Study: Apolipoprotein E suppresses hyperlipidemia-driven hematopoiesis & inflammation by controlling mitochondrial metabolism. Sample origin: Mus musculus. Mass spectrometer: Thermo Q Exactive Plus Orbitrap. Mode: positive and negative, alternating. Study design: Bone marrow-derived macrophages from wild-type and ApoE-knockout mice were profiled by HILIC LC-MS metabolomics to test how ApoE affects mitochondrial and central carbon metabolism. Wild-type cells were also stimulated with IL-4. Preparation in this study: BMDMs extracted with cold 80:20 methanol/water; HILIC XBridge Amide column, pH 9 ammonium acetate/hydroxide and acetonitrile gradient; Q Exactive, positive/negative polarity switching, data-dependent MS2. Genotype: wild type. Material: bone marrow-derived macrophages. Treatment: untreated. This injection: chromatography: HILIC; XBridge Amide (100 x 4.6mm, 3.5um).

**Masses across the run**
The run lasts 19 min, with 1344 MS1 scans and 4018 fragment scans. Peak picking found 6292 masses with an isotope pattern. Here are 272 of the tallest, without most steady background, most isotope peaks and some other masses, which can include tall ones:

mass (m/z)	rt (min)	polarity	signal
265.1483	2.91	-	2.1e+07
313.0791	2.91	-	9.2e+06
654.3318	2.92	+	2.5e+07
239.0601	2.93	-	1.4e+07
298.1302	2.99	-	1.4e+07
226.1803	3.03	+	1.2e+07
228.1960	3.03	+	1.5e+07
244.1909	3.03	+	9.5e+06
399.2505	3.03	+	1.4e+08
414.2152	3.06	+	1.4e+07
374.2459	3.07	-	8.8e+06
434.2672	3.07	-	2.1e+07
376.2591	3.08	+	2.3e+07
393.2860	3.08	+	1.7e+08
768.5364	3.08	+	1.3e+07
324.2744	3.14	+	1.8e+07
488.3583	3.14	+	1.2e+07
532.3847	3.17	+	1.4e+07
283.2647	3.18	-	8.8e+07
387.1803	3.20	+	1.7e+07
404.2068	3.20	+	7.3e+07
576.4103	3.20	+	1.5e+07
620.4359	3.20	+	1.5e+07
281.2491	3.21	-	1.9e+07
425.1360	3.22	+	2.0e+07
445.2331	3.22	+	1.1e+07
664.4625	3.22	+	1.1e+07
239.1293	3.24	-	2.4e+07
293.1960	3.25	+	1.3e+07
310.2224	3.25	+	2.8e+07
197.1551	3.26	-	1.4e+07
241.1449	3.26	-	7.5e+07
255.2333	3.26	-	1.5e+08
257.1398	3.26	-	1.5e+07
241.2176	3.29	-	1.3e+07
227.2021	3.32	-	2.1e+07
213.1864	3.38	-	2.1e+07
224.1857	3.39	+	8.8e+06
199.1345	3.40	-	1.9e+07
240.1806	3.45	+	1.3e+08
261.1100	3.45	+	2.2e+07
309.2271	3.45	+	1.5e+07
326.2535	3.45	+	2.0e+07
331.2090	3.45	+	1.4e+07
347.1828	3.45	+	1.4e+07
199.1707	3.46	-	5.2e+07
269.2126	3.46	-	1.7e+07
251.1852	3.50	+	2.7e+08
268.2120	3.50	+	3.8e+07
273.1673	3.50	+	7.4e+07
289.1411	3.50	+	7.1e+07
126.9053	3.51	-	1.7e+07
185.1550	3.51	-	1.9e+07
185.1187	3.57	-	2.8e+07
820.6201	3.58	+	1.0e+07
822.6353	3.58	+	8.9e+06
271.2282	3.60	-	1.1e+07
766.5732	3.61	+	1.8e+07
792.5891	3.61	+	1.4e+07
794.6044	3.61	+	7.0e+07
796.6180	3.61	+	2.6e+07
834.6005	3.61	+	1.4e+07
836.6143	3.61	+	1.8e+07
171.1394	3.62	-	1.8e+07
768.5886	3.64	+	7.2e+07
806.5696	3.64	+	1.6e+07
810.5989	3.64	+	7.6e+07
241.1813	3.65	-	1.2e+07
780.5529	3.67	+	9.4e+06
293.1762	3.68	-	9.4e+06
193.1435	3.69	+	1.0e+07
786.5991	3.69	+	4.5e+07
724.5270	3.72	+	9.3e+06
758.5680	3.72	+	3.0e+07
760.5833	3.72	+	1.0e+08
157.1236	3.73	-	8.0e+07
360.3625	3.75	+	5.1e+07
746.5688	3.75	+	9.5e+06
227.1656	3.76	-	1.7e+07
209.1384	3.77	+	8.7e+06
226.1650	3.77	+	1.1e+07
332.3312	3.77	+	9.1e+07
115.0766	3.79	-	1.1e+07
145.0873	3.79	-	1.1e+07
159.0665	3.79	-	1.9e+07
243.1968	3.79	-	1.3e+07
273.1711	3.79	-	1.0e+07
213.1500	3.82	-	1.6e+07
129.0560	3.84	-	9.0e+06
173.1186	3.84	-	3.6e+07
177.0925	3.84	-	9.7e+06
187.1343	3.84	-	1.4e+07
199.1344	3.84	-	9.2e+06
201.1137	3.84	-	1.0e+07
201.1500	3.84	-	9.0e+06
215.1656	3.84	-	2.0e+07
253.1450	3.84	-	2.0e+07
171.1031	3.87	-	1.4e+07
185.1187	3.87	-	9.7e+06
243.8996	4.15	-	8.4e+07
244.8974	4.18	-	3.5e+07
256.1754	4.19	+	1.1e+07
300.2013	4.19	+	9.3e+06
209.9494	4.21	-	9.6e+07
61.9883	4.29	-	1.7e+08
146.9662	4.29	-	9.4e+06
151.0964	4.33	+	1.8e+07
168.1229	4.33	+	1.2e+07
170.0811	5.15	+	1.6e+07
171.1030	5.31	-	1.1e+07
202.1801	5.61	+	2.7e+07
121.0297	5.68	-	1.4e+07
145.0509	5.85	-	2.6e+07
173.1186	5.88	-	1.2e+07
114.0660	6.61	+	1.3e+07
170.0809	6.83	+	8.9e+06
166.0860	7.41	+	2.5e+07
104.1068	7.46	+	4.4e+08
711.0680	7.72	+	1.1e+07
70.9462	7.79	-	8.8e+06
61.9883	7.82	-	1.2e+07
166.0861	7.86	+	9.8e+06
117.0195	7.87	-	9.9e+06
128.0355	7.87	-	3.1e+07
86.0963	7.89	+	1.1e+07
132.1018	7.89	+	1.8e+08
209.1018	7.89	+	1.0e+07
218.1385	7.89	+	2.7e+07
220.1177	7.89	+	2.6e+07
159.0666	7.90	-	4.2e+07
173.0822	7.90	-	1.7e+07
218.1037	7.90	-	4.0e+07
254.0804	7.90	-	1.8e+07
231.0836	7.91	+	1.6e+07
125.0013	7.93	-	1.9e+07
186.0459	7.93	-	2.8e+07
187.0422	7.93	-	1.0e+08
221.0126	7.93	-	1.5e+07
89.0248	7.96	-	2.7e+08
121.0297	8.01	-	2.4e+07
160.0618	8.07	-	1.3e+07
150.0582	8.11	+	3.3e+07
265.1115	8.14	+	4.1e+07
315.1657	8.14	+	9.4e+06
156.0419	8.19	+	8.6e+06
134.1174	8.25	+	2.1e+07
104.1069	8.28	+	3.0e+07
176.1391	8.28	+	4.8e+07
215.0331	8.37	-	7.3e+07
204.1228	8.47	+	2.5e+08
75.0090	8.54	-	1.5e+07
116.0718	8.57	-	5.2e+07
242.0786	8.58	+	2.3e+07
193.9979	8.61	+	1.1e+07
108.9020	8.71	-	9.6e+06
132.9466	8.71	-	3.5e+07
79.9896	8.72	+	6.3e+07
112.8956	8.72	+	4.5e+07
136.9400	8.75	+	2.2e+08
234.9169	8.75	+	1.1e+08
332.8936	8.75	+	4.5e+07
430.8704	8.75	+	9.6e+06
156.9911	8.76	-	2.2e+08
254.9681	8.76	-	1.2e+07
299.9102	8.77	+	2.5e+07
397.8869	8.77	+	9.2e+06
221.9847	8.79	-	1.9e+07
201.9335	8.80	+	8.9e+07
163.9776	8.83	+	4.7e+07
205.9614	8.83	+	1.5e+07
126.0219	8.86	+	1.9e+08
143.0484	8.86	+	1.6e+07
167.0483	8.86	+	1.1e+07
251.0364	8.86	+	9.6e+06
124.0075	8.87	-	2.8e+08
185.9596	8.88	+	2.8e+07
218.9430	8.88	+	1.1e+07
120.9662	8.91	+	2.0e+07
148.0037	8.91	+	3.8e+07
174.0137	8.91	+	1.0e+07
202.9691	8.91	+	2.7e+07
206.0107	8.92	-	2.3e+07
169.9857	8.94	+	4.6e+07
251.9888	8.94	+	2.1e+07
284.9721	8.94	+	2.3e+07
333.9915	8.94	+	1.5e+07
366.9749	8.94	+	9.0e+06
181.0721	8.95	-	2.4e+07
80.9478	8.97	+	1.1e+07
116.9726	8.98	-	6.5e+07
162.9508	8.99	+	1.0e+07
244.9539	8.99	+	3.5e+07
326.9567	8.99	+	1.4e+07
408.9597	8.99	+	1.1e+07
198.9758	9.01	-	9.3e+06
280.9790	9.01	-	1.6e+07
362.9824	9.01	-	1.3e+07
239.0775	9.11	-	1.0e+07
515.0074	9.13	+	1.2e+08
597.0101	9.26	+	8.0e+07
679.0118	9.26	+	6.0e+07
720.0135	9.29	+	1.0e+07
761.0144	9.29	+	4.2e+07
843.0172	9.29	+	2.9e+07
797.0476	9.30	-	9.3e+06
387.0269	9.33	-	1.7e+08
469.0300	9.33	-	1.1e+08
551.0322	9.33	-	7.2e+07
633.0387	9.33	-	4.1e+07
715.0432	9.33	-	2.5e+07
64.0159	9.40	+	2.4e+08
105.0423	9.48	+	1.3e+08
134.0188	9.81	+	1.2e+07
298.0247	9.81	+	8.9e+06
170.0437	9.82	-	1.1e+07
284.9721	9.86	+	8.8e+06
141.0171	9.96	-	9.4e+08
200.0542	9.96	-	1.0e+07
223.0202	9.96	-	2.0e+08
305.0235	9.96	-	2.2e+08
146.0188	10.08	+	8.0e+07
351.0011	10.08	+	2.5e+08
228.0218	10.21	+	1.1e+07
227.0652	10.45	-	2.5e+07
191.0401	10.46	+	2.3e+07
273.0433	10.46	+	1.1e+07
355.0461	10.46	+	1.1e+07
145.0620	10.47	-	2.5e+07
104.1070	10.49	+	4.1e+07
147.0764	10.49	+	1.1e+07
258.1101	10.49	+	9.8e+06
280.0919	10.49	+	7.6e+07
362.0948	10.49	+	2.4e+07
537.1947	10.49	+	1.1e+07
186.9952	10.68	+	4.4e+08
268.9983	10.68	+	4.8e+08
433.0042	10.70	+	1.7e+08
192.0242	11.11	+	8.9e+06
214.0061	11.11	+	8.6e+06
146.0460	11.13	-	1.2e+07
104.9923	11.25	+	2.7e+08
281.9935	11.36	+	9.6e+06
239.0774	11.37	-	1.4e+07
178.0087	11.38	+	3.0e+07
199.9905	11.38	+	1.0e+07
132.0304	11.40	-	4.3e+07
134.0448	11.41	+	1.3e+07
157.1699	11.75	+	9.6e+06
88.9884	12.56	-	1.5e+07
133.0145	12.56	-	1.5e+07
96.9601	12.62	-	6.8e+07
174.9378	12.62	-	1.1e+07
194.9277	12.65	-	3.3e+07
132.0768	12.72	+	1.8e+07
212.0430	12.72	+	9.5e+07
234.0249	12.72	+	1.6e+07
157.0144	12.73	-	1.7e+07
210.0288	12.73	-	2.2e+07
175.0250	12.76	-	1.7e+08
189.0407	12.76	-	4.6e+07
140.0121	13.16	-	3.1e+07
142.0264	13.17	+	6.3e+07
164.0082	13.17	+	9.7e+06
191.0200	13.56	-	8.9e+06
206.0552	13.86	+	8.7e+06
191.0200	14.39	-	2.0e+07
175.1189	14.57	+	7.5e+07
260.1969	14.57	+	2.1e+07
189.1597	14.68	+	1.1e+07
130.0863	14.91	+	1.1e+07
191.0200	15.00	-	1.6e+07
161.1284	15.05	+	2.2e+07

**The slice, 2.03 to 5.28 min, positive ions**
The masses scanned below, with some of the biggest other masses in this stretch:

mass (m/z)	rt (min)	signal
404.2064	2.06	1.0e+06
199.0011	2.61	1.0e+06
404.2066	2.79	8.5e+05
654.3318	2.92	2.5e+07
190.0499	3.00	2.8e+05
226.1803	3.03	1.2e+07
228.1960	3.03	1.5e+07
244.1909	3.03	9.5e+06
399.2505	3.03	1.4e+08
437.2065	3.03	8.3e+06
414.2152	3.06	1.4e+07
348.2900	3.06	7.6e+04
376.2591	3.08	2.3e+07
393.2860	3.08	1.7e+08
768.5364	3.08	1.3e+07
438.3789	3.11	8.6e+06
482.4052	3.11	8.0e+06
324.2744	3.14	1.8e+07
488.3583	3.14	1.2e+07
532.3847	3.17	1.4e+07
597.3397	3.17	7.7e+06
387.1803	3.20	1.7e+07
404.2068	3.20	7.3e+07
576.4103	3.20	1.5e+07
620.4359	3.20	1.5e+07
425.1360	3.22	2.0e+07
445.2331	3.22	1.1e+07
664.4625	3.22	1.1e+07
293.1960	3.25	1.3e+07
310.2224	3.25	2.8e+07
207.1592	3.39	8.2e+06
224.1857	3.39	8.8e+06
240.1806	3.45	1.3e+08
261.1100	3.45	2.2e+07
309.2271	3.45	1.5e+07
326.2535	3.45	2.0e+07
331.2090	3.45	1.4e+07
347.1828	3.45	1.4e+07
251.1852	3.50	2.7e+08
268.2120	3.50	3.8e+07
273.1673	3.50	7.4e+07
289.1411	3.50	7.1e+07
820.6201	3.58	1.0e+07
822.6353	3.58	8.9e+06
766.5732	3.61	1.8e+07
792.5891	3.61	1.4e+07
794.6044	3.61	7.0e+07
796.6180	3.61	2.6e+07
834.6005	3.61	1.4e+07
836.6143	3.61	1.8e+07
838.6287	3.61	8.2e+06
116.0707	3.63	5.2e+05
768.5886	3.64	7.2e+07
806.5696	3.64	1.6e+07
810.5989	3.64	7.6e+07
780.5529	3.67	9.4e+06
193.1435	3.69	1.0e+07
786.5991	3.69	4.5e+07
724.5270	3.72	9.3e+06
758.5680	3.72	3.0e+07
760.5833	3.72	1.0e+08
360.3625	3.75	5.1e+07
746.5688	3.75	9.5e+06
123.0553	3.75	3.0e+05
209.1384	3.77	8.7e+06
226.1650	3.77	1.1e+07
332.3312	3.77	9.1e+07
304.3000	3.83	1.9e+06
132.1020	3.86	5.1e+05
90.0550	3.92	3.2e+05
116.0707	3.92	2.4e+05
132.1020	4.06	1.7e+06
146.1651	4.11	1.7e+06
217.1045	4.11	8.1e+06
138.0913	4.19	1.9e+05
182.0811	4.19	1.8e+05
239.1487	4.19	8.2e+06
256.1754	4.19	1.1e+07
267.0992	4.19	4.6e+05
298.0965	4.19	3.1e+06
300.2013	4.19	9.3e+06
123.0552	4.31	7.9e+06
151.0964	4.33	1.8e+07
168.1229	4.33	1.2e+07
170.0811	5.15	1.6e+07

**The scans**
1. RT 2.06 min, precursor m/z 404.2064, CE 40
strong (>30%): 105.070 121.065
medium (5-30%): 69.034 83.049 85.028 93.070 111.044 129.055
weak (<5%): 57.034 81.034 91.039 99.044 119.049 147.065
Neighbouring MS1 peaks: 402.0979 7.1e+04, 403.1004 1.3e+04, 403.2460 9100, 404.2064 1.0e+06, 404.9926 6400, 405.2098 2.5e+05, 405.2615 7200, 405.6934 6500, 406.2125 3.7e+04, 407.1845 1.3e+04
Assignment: Likely formula C22H26O6 ([M+NH4]+, ion C22H30NO6+).
Structure candidates for C22H26O6 [M+NH4]+, most likely first: Cc1ccc(C2OC3COC(c4ccc(C)cc4)OC3C(C(O)CO)O2)cc1 29%; Cc1ccc(C2OCC(C(O)C(O)C3COC(c4ccc(C)cc4)O3)O2)cc1 9%; Cc1ccccc1C1OC2COC(c3ccccc3C)OC2C(C(O)CO)O1 4%; Cc1ccc(C2OCC(C3OC(c4ccc(C)cc4)OC3C(O)CO)O2)cc1 3%; something else 55%
Peaks: 129.055 C6H9O3+; 121.065 C8H9O+; 111.044 C6H7O2+; 105.070 C8H9+; 93.070 C7H9+; 85.028 C4H5O2+; 83.049 C5H7O+; 69.034 C4H5O+

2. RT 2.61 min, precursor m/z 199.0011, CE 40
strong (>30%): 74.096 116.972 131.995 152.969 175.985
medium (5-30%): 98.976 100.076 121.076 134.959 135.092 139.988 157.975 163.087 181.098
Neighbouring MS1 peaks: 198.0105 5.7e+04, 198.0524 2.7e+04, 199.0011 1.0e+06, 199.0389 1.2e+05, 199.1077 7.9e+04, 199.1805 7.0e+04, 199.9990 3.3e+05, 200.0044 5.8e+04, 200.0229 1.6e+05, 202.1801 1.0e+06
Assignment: Likely inorganic or metal-containing ion.

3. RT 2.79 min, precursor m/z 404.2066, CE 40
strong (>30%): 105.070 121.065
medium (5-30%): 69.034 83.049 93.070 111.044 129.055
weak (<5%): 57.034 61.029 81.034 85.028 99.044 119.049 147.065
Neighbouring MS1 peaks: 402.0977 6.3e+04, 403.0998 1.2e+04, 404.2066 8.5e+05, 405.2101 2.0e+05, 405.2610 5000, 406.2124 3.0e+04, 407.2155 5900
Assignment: Likely formula C22H26O6 ([M+NH4]+, ion C22H30NO6+).
Structure candidates for C22H26O6 [M+NH4]+, most likely first: Cc1ccc(C2OC3COC(c4ccc(C)cc4)OC3C(C(O)CO)O2)cc1 41%; Cc1ccc(C2OCC(C(O)C(O)C3COC(c4ccc(C)cc4)O3)O2)cc1 9%; Cc1ccccc1C1OC2COC(c3ccccc3C)OC2C(C(O)CO)O1 4%; Cc1ccc(C2OCC(C3OC(c4ccc(C)cc4)OC3C(O)CO)O2)cc1 3%; something else 43%
Peaks: 129.055 C6H9O3+; 121.065 C8H9O+; 111.044 C6H7O2+; 105.070 C8H9+; 93.070 C7H9+; 85.028 C4H5O2+; 83.049 C5H7O+; 69.034 C4H5O+

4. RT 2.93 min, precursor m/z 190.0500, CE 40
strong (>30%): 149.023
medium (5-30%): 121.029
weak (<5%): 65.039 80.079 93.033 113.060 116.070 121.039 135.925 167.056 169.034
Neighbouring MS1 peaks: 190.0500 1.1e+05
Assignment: Tentative composition C10H8NO3+.
Peaks: 149.023 C8H5O3+ (C2H3N lost); 121.029 C7H5O2+ (C3H3NO lost)

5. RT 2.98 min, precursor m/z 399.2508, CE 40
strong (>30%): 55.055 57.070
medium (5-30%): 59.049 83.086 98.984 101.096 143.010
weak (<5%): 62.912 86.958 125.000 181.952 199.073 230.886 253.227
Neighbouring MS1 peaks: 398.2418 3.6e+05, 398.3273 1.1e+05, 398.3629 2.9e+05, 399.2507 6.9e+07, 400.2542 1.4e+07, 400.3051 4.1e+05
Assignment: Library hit: Tri(butoxyethyl)phosphate; C18H39O7P; [M+H]+; CCCCOCCOP(=O)(OCCOCCCC)OCCOCCCC.
Peaks: 199.073 C6H16O5P+; 143.010 C2H8O5P+; 125.000 C2H6O4P+; 101.096 C6H13O+ from *CCOCCCC; 98.984 H4O4P+; 83.086 C6H11+; 59.049 C3H7O+; 57.070 C4H9+ from *CCCC; 55.055 C4H7+

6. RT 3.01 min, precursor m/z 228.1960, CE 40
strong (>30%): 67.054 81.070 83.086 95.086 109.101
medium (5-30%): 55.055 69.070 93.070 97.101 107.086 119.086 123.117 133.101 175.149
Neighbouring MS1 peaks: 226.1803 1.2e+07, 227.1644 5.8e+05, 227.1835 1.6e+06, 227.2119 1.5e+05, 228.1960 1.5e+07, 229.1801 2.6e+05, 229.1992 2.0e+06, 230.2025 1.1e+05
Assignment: The ion is C13H26NO2+.
Peaks: 175.149 C13H19+ (2 H2O + NH3 lost); 133.101 C10H13+; 123.117 C9H15+; 119.086 C9H11+; 109.101 C8H13+; 107.086 C8H11+; 97.101 C7H13+; 95.086 C7H11+; 93.070 C7H9+; 83.086 C6H11+; 81.070 C6H9+; 69.070 C5H9+; 67.054 C5H7+; 55.055 C4H7+

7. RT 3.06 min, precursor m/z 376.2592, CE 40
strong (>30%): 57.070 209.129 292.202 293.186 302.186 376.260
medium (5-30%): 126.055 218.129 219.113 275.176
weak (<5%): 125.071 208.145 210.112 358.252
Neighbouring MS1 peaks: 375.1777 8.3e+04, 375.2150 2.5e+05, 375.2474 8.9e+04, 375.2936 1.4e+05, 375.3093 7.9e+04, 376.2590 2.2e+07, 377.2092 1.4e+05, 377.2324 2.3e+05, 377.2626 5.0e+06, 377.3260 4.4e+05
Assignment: The ion is C21H34N3O3+.
Peaks: 376.260 C21H34N3O3+ precursor; 302.186 C17H24N3O2+ (C4H10O lost); 293.186 C16H25N2O3+ (C5H9N lost); 292.202 C16H26N3O2+ (C5H8O lost); 275.176 C16H23N2O2+; 219.113 C12H15N2O2+; 218.129 C12H16N3O+; 210.112 C11H16NO3+; 209.129 C11H17N2O2+; 208.145 C11H18N3O+; 126.055 C6H8NO2+; 125.071 C6H9N2O+; 57.070 C4H9+

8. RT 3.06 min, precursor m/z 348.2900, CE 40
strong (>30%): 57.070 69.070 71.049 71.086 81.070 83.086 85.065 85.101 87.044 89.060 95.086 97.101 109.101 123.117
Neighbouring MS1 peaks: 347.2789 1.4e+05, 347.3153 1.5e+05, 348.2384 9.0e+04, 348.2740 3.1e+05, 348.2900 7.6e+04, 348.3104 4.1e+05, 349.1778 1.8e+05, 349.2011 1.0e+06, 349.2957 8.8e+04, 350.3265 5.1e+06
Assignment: Low-mass fragments fit 123.117 C9H15+, 109.101 C8H13+, 97.101 C7H13+, 95.086 C7H11+, 89.060 C4H9O2+, 87.044 C4H7O2+, 85.101 C6H13+, 85.065 C5H9O+, 83.086 C6H11+, 81.070 C6H9+, 71.086 C5H11+, 71.049 C4H7O+, 69.070 C5H9+, 57.070 C4H9+. The spectrum may be mixed.

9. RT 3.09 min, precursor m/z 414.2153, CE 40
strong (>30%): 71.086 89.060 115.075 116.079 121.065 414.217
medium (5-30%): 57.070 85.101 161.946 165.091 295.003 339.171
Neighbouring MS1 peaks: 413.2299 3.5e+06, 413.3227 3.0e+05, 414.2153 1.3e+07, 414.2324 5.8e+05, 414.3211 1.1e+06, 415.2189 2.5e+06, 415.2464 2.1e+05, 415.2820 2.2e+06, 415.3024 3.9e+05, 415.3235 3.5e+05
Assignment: Appears at about the same time as scan 7, and together they fit one molecule, C21H33N3O3, as [M+H]+ there and [M+K]+ here. That would make the ion C21H33KN3O3+.
Peaks: 414.217 C21H33KN3O3+ precursor; 165.091 C10H13O2+; 121.065 C8H9O+; 115.075 C6H11O2+; 85.101 C6H13+; 71.086 C5H11+; 57.070 C4H9+

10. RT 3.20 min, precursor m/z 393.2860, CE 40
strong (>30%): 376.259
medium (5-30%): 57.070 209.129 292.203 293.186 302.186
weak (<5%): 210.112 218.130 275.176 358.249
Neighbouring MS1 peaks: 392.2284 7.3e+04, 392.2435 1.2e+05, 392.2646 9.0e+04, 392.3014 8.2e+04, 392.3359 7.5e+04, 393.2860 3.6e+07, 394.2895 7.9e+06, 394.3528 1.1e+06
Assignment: Appears at about the same time as scan 7, and together they fit one molecule, C21H33N3O3, as [M+H]+ there and [M+NH4]+ here. [M+NH4]+ of C21H33N3O3; best candidate, uncertain: CC(C)(C)C(=O)Nc1cc(NC(=O)C(C)(C)C)cc(NC(=O)C(C)(C)C)c1.
Structure candidates for C21H33N3O3 [M+NH4]+, most likely first: CC(C)(C)C(=O)Nc1cc(NC(=O)C(C)(C)C)cc(NC(=O)C(C)(C)C)c1 65%; N-[3,5-bis(2-methylbutanoylamino)phenyl]-2-methylbutanamide, CCC(C)C(=O)Nc1cc(NC(=O)C(C)CC)cc(NC(=O)C(C)CC)c1 5%; something else 30%
Peaks: 376.259 C21H34N3O3+ (NH3 lost); 302.186 C19H26O3+•; 293.186 C16H25N2O3+; 292.203 C16H26N3O2+; 209.129 C11H17N2O2+; 57.070 C4H9+

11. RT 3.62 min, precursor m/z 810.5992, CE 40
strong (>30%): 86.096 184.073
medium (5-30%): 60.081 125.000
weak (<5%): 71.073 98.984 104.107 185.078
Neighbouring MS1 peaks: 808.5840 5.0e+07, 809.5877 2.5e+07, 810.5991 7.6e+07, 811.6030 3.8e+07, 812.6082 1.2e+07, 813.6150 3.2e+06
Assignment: Fragments are those of a phosphatidylcholine. Mass fits PC 38:4, C46H84NO8P, as [M+H]+.
Peaks: 184.073 C5H15NO4P+; 125.000 C2H6O4P+; 86.096 C5H12N+; 60.081 C3H10N+

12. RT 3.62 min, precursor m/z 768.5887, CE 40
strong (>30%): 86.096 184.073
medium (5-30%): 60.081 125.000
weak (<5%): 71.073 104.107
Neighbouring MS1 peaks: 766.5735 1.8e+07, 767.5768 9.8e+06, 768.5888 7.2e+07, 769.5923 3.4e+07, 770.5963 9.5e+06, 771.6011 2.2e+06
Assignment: Lipid: PC O-36:4 (C44H82NO7P, [M+H]+). Only the total of carbons and double bonds is known.
Peaks: 184.073 C5H15NO4P+; 125.000 C2H6O4P+; 86.096 C5H12N+; 60.081 C3H10N+

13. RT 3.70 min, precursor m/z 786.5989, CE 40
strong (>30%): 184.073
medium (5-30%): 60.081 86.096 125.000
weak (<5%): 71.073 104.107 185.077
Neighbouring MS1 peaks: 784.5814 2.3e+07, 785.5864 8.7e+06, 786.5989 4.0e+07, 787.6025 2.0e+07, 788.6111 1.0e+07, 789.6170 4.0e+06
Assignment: Level 3: PC 36:2 | C44H84NO8P | [M+H]+. Sum composition; the individual chains are not resolved.
Peaks: 184.073 C5H15NO4P+; 125.000 C2H6O4P+; 86.096 C5H12N+; 60.081 C3H10N+

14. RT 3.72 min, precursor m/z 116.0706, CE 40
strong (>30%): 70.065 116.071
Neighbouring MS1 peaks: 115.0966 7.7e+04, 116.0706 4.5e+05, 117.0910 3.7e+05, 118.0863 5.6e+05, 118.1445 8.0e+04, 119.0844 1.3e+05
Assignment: C5H9NO2, seen as [M+H]+; assigned to Proline, O=C(O)C1CCCN1. This scan alone may not settle the call.
Structure candidates for C5H9NO2 [M+H]+, most likely first: Proline, O=C(O)C1CCCN1 90%; something else 10%
Peaks: 116.071 C5H10NO2+ precursor; 70.065 C4H8N+ pyrrolinium (proline/pyrrolidine immonium)

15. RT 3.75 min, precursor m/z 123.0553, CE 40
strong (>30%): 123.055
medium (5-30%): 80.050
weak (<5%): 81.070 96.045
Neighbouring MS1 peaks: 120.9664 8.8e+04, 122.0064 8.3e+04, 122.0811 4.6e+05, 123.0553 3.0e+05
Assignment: Tentatively Nicotinamide, NC(=O)c1cccnc1 or a related isomer (C6H6N2O, [M+H]+).
Structure candidates for C6H6N2O [M+H]+, most likely first: Nicotinamide, NC(=O)c1cccnc1 45%; Isonicotinamide, NC(=O)c1ccncc1 5%; something else 50%
Peaks: 123.055 C6H7N2O+ precursor; 96.045 C5H6NO+ (HCN lost); 80.050 C5H6N+ (HNCO lost)

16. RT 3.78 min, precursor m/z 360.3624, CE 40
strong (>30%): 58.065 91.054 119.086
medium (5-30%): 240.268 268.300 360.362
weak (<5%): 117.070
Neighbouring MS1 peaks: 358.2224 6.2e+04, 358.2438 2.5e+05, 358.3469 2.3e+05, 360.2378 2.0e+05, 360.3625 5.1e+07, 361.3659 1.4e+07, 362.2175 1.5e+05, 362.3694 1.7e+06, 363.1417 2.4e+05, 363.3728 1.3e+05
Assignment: Likely formula C25H46N ([M]+, ion C25H46N+).
Structure candidates for C25H46N [M]+, most likely first: (4-ethylphenyl)methyl-dimethyl-tetradecylazanium, CCCCCCCCCCCCCC[N+](C)(C)Cc1ccc(CC)cc1 49%; Cetalkonium, CCCCCCCCCCCCCCCC[N+](C)(C)Cc1ccccc1 13%; something else 38%
Peaks: 360.362 C25H46N+ precursor; 268.300 C18H38N+ (C7H8 lost); 240.268 C16H34N+; 119.086 C9H11+; 91.054 C7H7+; 58.065 C3H8N+

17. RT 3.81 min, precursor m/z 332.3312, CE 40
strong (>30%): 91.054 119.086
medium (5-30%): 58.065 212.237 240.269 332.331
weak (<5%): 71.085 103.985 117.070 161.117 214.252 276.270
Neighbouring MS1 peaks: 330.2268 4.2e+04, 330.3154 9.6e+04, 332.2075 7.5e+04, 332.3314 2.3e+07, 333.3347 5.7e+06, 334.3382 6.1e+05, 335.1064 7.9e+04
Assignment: Tentative composition C23H42N+.
Peaks: 332.331 C23H42N+ precursor; 240.269 C16H34N+ (C7H8 lost); 212.237 C14H30N+; 119.086 C9H11+; 91.054 C7H7+; 58.065 C3H8N+

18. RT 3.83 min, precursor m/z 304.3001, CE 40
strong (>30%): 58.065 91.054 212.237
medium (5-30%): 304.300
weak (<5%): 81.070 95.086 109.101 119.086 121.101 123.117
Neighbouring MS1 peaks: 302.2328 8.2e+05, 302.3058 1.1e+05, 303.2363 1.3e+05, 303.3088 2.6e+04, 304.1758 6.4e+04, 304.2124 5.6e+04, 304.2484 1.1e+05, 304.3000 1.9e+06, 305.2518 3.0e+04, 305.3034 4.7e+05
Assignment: The ion is C21H38N+.
Peaks: 304.300 C21H38N+ precursor; 212.237 C14H30N+ (C7H8 lost); 91.054 C7H7+; 58.065 C3H8N+

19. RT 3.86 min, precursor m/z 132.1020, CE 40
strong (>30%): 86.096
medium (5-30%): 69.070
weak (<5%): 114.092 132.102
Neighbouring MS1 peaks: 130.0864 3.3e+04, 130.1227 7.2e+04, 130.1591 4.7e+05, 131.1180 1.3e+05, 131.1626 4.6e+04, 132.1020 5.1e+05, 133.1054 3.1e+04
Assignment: Tentatively Isoleucine, CCC(C)C(N)C(=O)O or a related isomer (C6H13NO2, [M+H]+).
Structure candidates for C6H13NO2 [M+H]+, most likely first: Isoleucine, CCC(C)C(N)C(=O)O 32%; Leucine, CC(C)CC(N)C(=O)O 9%; Norleucine, CCCCC(N)C(=O)O 3%; something else 56%
Peaks: 132.102 C6H14NO2+ precursor; 86.096 C5H12N+ (CH2O2 lost); 69.070 C5H9+ (CH5NO2 lost)

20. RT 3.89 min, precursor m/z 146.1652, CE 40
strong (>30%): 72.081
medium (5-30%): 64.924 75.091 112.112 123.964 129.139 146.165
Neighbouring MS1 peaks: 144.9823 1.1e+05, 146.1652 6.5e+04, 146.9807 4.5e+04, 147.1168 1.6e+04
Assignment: [M+H]+ of C7H19N3; best candidate, uncertain: spermidine, NCCCCNCCCN.
Structure candidates for C7H19N3 [M+H]+, most likely first: spermidine, NCCCCNCCCN 51%; something else 49%
Peaks: 146.165 C7H20N3+ precursor; 129.139 C7H17N2+ (NH3 lost); 75.091 C3H11N2+ (C4H9N lost); 72.081 C4H10N+ (C3H10N2 lost)

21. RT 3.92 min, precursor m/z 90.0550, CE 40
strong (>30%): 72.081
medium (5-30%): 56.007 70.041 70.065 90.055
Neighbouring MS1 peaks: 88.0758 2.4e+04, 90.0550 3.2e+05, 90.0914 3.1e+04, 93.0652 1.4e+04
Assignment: The ion is C3H8NO2+. Much of the strong signal is not assigned to this ion.

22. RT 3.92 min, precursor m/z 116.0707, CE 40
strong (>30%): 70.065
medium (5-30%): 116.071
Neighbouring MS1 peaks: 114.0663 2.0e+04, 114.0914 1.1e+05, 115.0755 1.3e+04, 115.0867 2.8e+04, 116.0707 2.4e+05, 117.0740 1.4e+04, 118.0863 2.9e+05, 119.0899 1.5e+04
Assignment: C5H9NO2, seen as [M+H]+; assigned to Proline, O=C(O)C1CCCN1. Class: Carboxylic acids and derivatives. This scan alone may not settle the call.
Structure candidates for C5H9NO2 [M+H]+, most likely first: Proline, O=C(O)C1CCCN1 90%; something else 10%
Peaks: 116.071 C5H10NO2+ precursor; 70.065 C4H8N+ pyrrolinium (proline/pyrrolidine immonium)

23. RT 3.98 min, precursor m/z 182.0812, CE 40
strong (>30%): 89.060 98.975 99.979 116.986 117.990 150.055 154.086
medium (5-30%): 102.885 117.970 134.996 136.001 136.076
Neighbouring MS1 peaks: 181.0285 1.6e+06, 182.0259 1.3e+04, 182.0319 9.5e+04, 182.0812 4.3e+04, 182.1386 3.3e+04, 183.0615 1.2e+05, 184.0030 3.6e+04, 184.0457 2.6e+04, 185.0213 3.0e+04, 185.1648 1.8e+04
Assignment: Tentative composition C9H12NO3+. Much of the strong signal is not assigned to this ion. The spectrum may be mixed.

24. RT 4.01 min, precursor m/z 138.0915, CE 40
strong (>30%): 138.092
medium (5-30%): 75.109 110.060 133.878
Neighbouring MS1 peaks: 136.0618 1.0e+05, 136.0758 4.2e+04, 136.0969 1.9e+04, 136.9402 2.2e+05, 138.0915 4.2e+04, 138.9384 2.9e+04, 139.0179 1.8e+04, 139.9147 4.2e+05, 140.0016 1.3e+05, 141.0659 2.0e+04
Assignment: Likely formula C8H11NO ([M+H]+, ion C8H12NO+).

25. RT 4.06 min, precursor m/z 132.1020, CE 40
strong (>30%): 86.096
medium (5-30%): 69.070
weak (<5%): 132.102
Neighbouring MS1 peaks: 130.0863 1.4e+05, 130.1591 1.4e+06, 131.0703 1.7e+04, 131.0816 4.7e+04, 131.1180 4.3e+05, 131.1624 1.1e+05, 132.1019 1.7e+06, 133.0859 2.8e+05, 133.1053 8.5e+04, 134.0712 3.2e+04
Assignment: Tentatively Isoleucine, CCC(C)C(N)C(=O)O or a related isomer (C6H13NO2, [M+H]+).
Structure candidates for C6H13NO2 [M+H]+, most likely first: Isoleucine, CCC(C)C(N)C(=O)O 32%; Leucine, CC(C)CC(N)C(=O)O 9%; Norleucine, CCCCC(N)C(=O)O 3%; something else 56%
Peaks: 132.102 C6H14NO2+ precursor; 86.096 C5H12N+ (CH2O2 lost); 69.070 C5H9+ (CH5NO2 lost)

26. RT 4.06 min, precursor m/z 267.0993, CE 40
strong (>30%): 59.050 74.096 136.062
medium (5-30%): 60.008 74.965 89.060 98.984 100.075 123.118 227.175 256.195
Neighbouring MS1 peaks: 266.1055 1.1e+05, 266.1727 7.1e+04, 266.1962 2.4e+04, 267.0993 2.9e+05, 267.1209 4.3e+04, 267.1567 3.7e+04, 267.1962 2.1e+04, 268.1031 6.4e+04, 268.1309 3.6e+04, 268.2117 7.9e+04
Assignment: Low-mass fragments fit 123.118 C9H15+, 89.060 C4H9O2+, 74.096 C4H12N+, 59.050 C3H7O+.

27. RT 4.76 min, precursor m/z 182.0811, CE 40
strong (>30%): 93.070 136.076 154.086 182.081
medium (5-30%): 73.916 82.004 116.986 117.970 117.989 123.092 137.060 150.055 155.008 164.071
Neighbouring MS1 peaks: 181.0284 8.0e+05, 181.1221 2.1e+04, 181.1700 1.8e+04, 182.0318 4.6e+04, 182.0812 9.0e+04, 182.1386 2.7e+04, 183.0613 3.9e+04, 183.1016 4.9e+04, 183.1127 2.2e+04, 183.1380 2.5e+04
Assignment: The ion is C9H12NO3+.
Peaks: 182.081 C9H12NO3+ precursor; 164.071 C9H10NO2+ (H2O lost); 154.086 C8H12NO2+ (CO lost); 150.055 C8H8NO2+ (CH4O lost); 137.060 C8H9O2+ (CH3NO lost); 136.076 C8H10NO+ (CH2O2 lost); 93.070 C7H9+ (C2H3NO3 lost)

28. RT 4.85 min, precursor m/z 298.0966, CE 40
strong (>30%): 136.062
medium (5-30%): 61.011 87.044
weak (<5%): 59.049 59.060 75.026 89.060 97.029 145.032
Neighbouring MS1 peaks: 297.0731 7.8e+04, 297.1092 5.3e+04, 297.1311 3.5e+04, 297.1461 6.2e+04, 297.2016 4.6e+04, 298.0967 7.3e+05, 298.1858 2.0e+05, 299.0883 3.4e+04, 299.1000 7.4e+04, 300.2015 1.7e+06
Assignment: Putatively 5'-methylthioadenosine (C11H15N5O3S, [M+H]+): CSCC1OC(n2cnc3c(N)ncnc32)C(O)C1O Isomers are not excluded.
Peaks: 145.032 C6H9O2S+; 136.062 C5H6N5+ protonated adenine; 97.029 C5H5O2+; 75.026 C3H7S+; 61.011 C2H5S+

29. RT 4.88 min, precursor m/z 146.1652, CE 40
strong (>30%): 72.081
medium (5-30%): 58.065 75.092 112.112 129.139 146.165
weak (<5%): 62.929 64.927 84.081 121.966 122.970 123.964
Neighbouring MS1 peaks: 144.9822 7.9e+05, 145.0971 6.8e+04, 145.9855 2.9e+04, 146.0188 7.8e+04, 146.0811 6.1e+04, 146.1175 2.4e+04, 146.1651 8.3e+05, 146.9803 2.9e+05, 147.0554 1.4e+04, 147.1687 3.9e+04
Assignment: Neutral formula C7H19N3 ([M+H]+); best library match spermidine, SMILES NCCCCNCCCN. Regioisomers cannot be ruled out by MS2.
Peaks: 146.165 C7H20N3+ precursor; 129.139 C7H17N2+ (NH3 lost); 75.092 C3H11N2+ (C4H9N lost); 72.081 C4H10N+ from *CCCCN; 58.065 C3H8N+ (C4H12N2 lost)

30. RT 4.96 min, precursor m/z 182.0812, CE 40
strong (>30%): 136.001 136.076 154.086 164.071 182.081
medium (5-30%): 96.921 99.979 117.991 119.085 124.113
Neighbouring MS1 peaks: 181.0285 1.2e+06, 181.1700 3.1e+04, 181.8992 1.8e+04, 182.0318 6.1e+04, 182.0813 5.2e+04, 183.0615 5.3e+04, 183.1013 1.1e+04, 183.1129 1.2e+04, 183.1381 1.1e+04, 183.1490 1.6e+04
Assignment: The ion is C9H12NO3+.
Structure candidates for C9H11NO3 [M+H]+, most likely first: C=C1COC(=O)C2CCCN2C1=O 12%; 4-methyl-2-(oxolan-2-yl)-1,3-oxazole-5-carbaldehyde, Cc1nc(C2CCCO2)oc1C=O 3%; something else 85%
Peaks: 182.081 C9H12NO3+ precursor; 164.071 C9H10NO2+ (H2O lost); 154.086 C8H12NO2+ (CO lost); 136.076 C8H10NO+ (CH2O2 lost)

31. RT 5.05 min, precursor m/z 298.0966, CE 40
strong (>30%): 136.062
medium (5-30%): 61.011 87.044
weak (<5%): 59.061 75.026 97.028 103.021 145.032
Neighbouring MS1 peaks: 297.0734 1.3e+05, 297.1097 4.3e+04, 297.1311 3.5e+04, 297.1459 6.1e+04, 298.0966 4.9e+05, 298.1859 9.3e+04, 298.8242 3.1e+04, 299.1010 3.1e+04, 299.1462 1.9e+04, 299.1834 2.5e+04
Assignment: Putatively 5'-methylthioadenosine (C11H15N5O3S, [M+H]+): CSCC1OC(n2cnc3c(N)ncnc32)C(O)C1O.
Peaks: 145.032 C6H9O2S+; 136.062 C5H6N5+ protonated adenine; 97.028 C5H5O2+; 75.026 C3H7S+; 61.011 C2H5S+

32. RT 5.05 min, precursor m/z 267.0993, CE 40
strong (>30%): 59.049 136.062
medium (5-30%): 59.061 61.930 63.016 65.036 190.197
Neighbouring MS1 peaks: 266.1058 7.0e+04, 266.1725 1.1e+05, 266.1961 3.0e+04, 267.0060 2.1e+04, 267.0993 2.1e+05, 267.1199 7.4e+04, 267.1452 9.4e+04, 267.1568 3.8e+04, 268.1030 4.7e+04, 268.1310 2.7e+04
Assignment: Low-mass fragments fit 59.061 C2H7N2+, 59.049 C3H7O+. Tentative formulas, best first: C13H11N6O+, score 0.71. Top candidate: [M+H]+ of C13H10N6O. The spectrum may be mixed.

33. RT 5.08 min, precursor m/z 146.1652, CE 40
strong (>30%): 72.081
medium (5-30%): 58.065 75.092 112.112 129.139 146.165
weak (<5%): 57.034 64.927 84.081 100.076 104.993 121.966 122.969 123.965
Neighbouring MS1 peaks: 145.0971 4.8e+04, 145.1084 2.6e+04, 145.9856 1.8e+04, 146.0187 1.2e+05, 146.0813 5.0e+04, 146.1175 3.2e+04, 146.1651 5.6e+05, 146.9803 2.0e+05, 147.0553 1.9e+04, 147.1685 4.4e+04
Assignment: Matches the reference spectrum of spermidine. Formula C7H19N3, ion [M+H]+, structure NCCCCNCCCN. Regioisomers cannot be ruled out by MS2.
Peaks: 146.165 C7H20N3+ precursor; 129.139 C7H17N2+ (NH3 lost); 75.092 C3H11N2+ (C4H9N lost); 72.081 C4H10N+ from *CCCCN; 58.065 C3H8N+ (C4H12N2 lost)

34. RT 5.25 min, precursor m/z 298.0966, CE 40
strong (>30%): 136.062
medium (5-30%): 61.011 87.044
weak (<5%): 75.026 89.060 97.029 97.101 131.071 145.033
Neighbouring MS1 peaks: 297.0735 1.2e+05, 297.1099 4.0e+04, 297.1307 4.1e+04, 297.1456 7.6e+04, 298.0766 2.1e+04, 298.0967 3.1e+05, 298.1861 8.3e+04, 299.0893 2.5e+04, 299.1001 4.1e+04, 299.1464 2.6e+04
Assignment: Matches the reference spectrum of 5'-methylthioadenosine. Formula C11H15N5O3S, ion [M+H]+, structure CSCC1OC(n2cnc3c(N)ncnc32)C(O)C1O.
Peaks: 145.033 C6H9O2S+; 136.062 C5H6N5+ protonated adenine; 97.029 C5H5O2+; 75.026 C3H7S+; 61.011 C2H5S+

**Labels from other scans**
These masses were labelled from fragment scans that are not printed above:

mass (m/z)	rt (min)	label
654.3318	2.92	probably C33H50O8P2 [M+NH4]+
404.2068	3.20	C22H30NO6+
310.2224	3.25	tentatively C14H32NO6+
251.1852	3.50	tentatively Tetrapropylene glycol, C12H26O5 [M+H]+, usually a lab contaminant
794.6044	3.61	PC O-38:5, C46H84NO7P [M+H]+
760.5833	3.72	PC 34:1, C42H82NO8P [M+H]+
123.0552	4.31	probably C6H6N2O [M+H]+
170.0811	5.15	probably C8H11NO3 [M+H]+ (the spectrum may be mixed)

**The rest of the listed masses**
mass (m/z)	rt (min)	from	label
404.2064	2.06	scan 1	probably C22H26O6 [M+NH4]+
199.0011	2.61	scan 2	probably an inorganic or metal-containing ion
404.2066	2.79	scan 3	probably C22H26O6 [M+NH4]+
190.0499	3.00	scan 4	tentatively C10H8NO3+
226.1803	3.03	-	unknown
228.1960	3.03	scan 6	C13H26NO2+
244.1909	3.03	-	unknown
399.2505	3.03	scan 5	putatively Tri(butoxyethyl)phosphate, C18H39O7P [M+H]+, usually a lab contaminant
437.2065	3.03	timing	probably [M+K]+ of the molecule that gives 399.2505 (putatively Tri(butoxyethyl)phosphate), usually a lab contaminant
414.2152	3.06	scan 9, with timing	probably [M+K]+ of the molecule that gives 393.2860 (C21H33N3O3), usually a lab contaminant
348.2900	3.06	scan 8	unknown
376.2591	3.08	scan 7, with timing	probably [M+H]+ of the molecule that gives 393.2860 (C21H33N3O3), usually a lab contaminant
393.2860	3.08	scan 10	tentatively CC(C)(C)C(=O)Nc1cc(NC(=O)C(C)(C)C)cc(NC(=O)C(C)(C)C)c1, C21H33N3O3 [M+NH4]+, usually a lab contaminant
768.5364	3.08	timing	probably [2M+NH4]+ of the molecule that gives 393.2860 (C21H33N3O3), usually a lab contaminant
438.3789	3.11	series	likely a PEG-type polymer or detergent, one of a series 44.026 Da apart in neutral mass
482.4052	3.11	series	likely a PEG-type polymer or detergent, one of a series 44.026 Da apart in neutral mass
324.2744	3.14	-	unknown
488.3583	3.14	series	likely a PEG-type polymer or detergent, one of a series 44.026 Da apart in neutral mass
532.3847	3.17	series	likely a PEG-type polymer or detergent, one of a series 44.026 Da apart in neutral mass
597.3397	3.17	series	likely a PEG-type polymer or detergent, one of a series 44.026 Da apart in neutral mass
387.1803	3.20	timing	probably [M+H]+ of the molecule that gives 404.2068 (C22H26O6)
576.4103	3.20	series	likely a PEG-type polymer or detergent, one of a series 44.026 Da apart in neutral mass
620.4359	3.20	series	likely a PEG-type polymer or detergent, one of a series 44.026 Da apart in neutral mass
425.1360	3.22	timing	probably [M+K]+ of the molecule that gives 404.2068 (C22H26O6)
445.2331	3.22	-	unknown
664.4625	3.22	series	likely a PEG-type polymer or detergent, one of a series 44.026 Da apart in neutral mass
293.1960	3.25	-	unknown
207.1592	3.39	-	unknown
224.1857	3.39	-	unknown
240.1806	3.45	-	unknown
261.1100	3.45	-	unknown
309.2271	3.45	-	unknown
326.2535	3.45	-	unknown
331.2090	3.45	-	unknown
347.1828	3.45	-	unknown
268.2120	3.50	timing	probably [M+NH4]+ of the molecule that gives 251.1852 (tentatively Tetrapropylene glycol), usually a lab contaminant
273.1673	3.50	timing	probably [M+Na]+ of the molecule that gives 251.1852 (tentatively Tetrapropylene glycol), usually a lab contaminant
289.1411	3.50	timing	probably [M+K]+ of the molecule that gives 251.1852 (tentatively Tetrapropylene glycol), usually a lab contaminant
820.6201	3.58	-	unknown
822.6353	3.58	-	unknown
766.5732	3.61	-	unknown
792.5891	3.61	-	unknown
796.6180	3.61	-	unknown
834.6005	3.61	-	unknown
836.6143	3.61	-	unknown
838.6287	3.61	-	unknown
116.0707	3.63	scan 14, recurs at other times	likely Proline, C5H9NO2 [M+H]+ (perhaps background, or a peak's tail)
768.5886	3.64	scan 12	PC O-36:4, C44H82NO7P [M+H]+
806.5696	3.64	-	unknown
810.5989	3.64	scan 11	PC 38:4, C46H84NO8P [M+H]+
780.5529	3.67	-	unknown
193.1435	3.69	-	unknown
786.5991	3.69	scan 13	PC 36:2, C44H84NO8P [M+H]+
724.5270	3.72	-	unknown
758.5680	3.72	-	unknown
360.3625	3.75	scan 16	probably C25H46N [M]+
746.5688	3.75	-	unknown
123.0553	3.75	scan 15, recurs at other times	tentatively Nicotinamide or an isomer, C6H6N2O [M+H]+ (perhaps background, or a peak's tail)
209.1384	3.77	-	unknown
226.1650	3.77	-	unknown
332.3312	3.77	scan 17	tentatively C23H42N+
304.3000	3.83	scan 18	C21H38N+
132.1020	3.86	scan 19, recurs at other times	tentatively Isoleucine or an isomer, C6H13NO2 [M+H]+ (perhaps background, or a peak's tail)
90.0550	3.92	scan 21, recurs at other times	probably C3H8NO2+ (the spectrum may be mixed) (perhaps background, or a peak's tail)
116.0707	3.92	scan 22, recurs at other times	likely Proline, C5H9NO2 [M+H]+ (perhaps background, or a peak's tail)
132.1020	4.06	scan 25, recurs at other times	tentatively Isoleucine or an isomer, C6H13NO2 [M+H]+ (perhaps background, or a peak's tail)
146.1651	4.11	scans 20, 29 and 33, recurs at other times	putatively spermidine, C7H19N3 [M+H]+ (perhaps background, or a peak's tail)
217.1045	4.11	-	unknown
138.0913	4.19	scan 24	probably C8H11NO [M+H]+
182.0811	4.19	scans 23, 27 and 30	tentatively C9H12NO3+ (the spectrum may be mixed)
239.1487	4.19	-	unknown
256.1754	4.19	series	likely a PEG-type polymer or detergent, one of a series 44.026 Da apart in neutral mass
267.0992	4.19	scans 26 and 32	unknown
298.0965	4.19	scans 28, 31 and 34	putatively 5'-methylthioadenosine, C11H15N5O3S [M+H]+
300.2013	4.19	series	likely a PEG-type polymer or detergent, one of a series 44.026 Da apart in neutral mass
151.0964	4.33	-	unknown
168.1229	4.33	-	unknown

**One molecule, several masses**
- At 3.03 min, 2 masses probably come from one molecule, putatively Tri(butoxyethyl)phosphate (C18H39O7P), usually a lab contaminant: 399.2505 [M+H]+ and 437.2065 [M+K]+.
- At 3.08 min, 4 masses probably come from one molecule, tentatively CC(C)(C)C(=O)Nc1cc(NC(=O)C(C)(C)C)cc(NC(=O)C(C)(C)C)c1 (C21H33N3O3), usually a lab contaminant: 393.2860 [M+NH4]+, 376.2591 [M+H]+, 414.2152 [M+K]+ and 768.5364 [2M+NH4]+.
- At 3.20 min, 3 masses probably come from one molecule, C22H26O6: 404.2068 [M+NH4]+, 387.1803 [M+H]+ and 425.1360 [M+K]+.
- At 3.50 min, 4 masses probably come from one molecule, tentatively Tetrapropylene glycol (C12H26O5), usually a lab contaminant: 251.1852 [M+H]+, 273.1673 [M+Na]+, 268.2120 [M+NH4]+ and 289.1411 [M+K]+.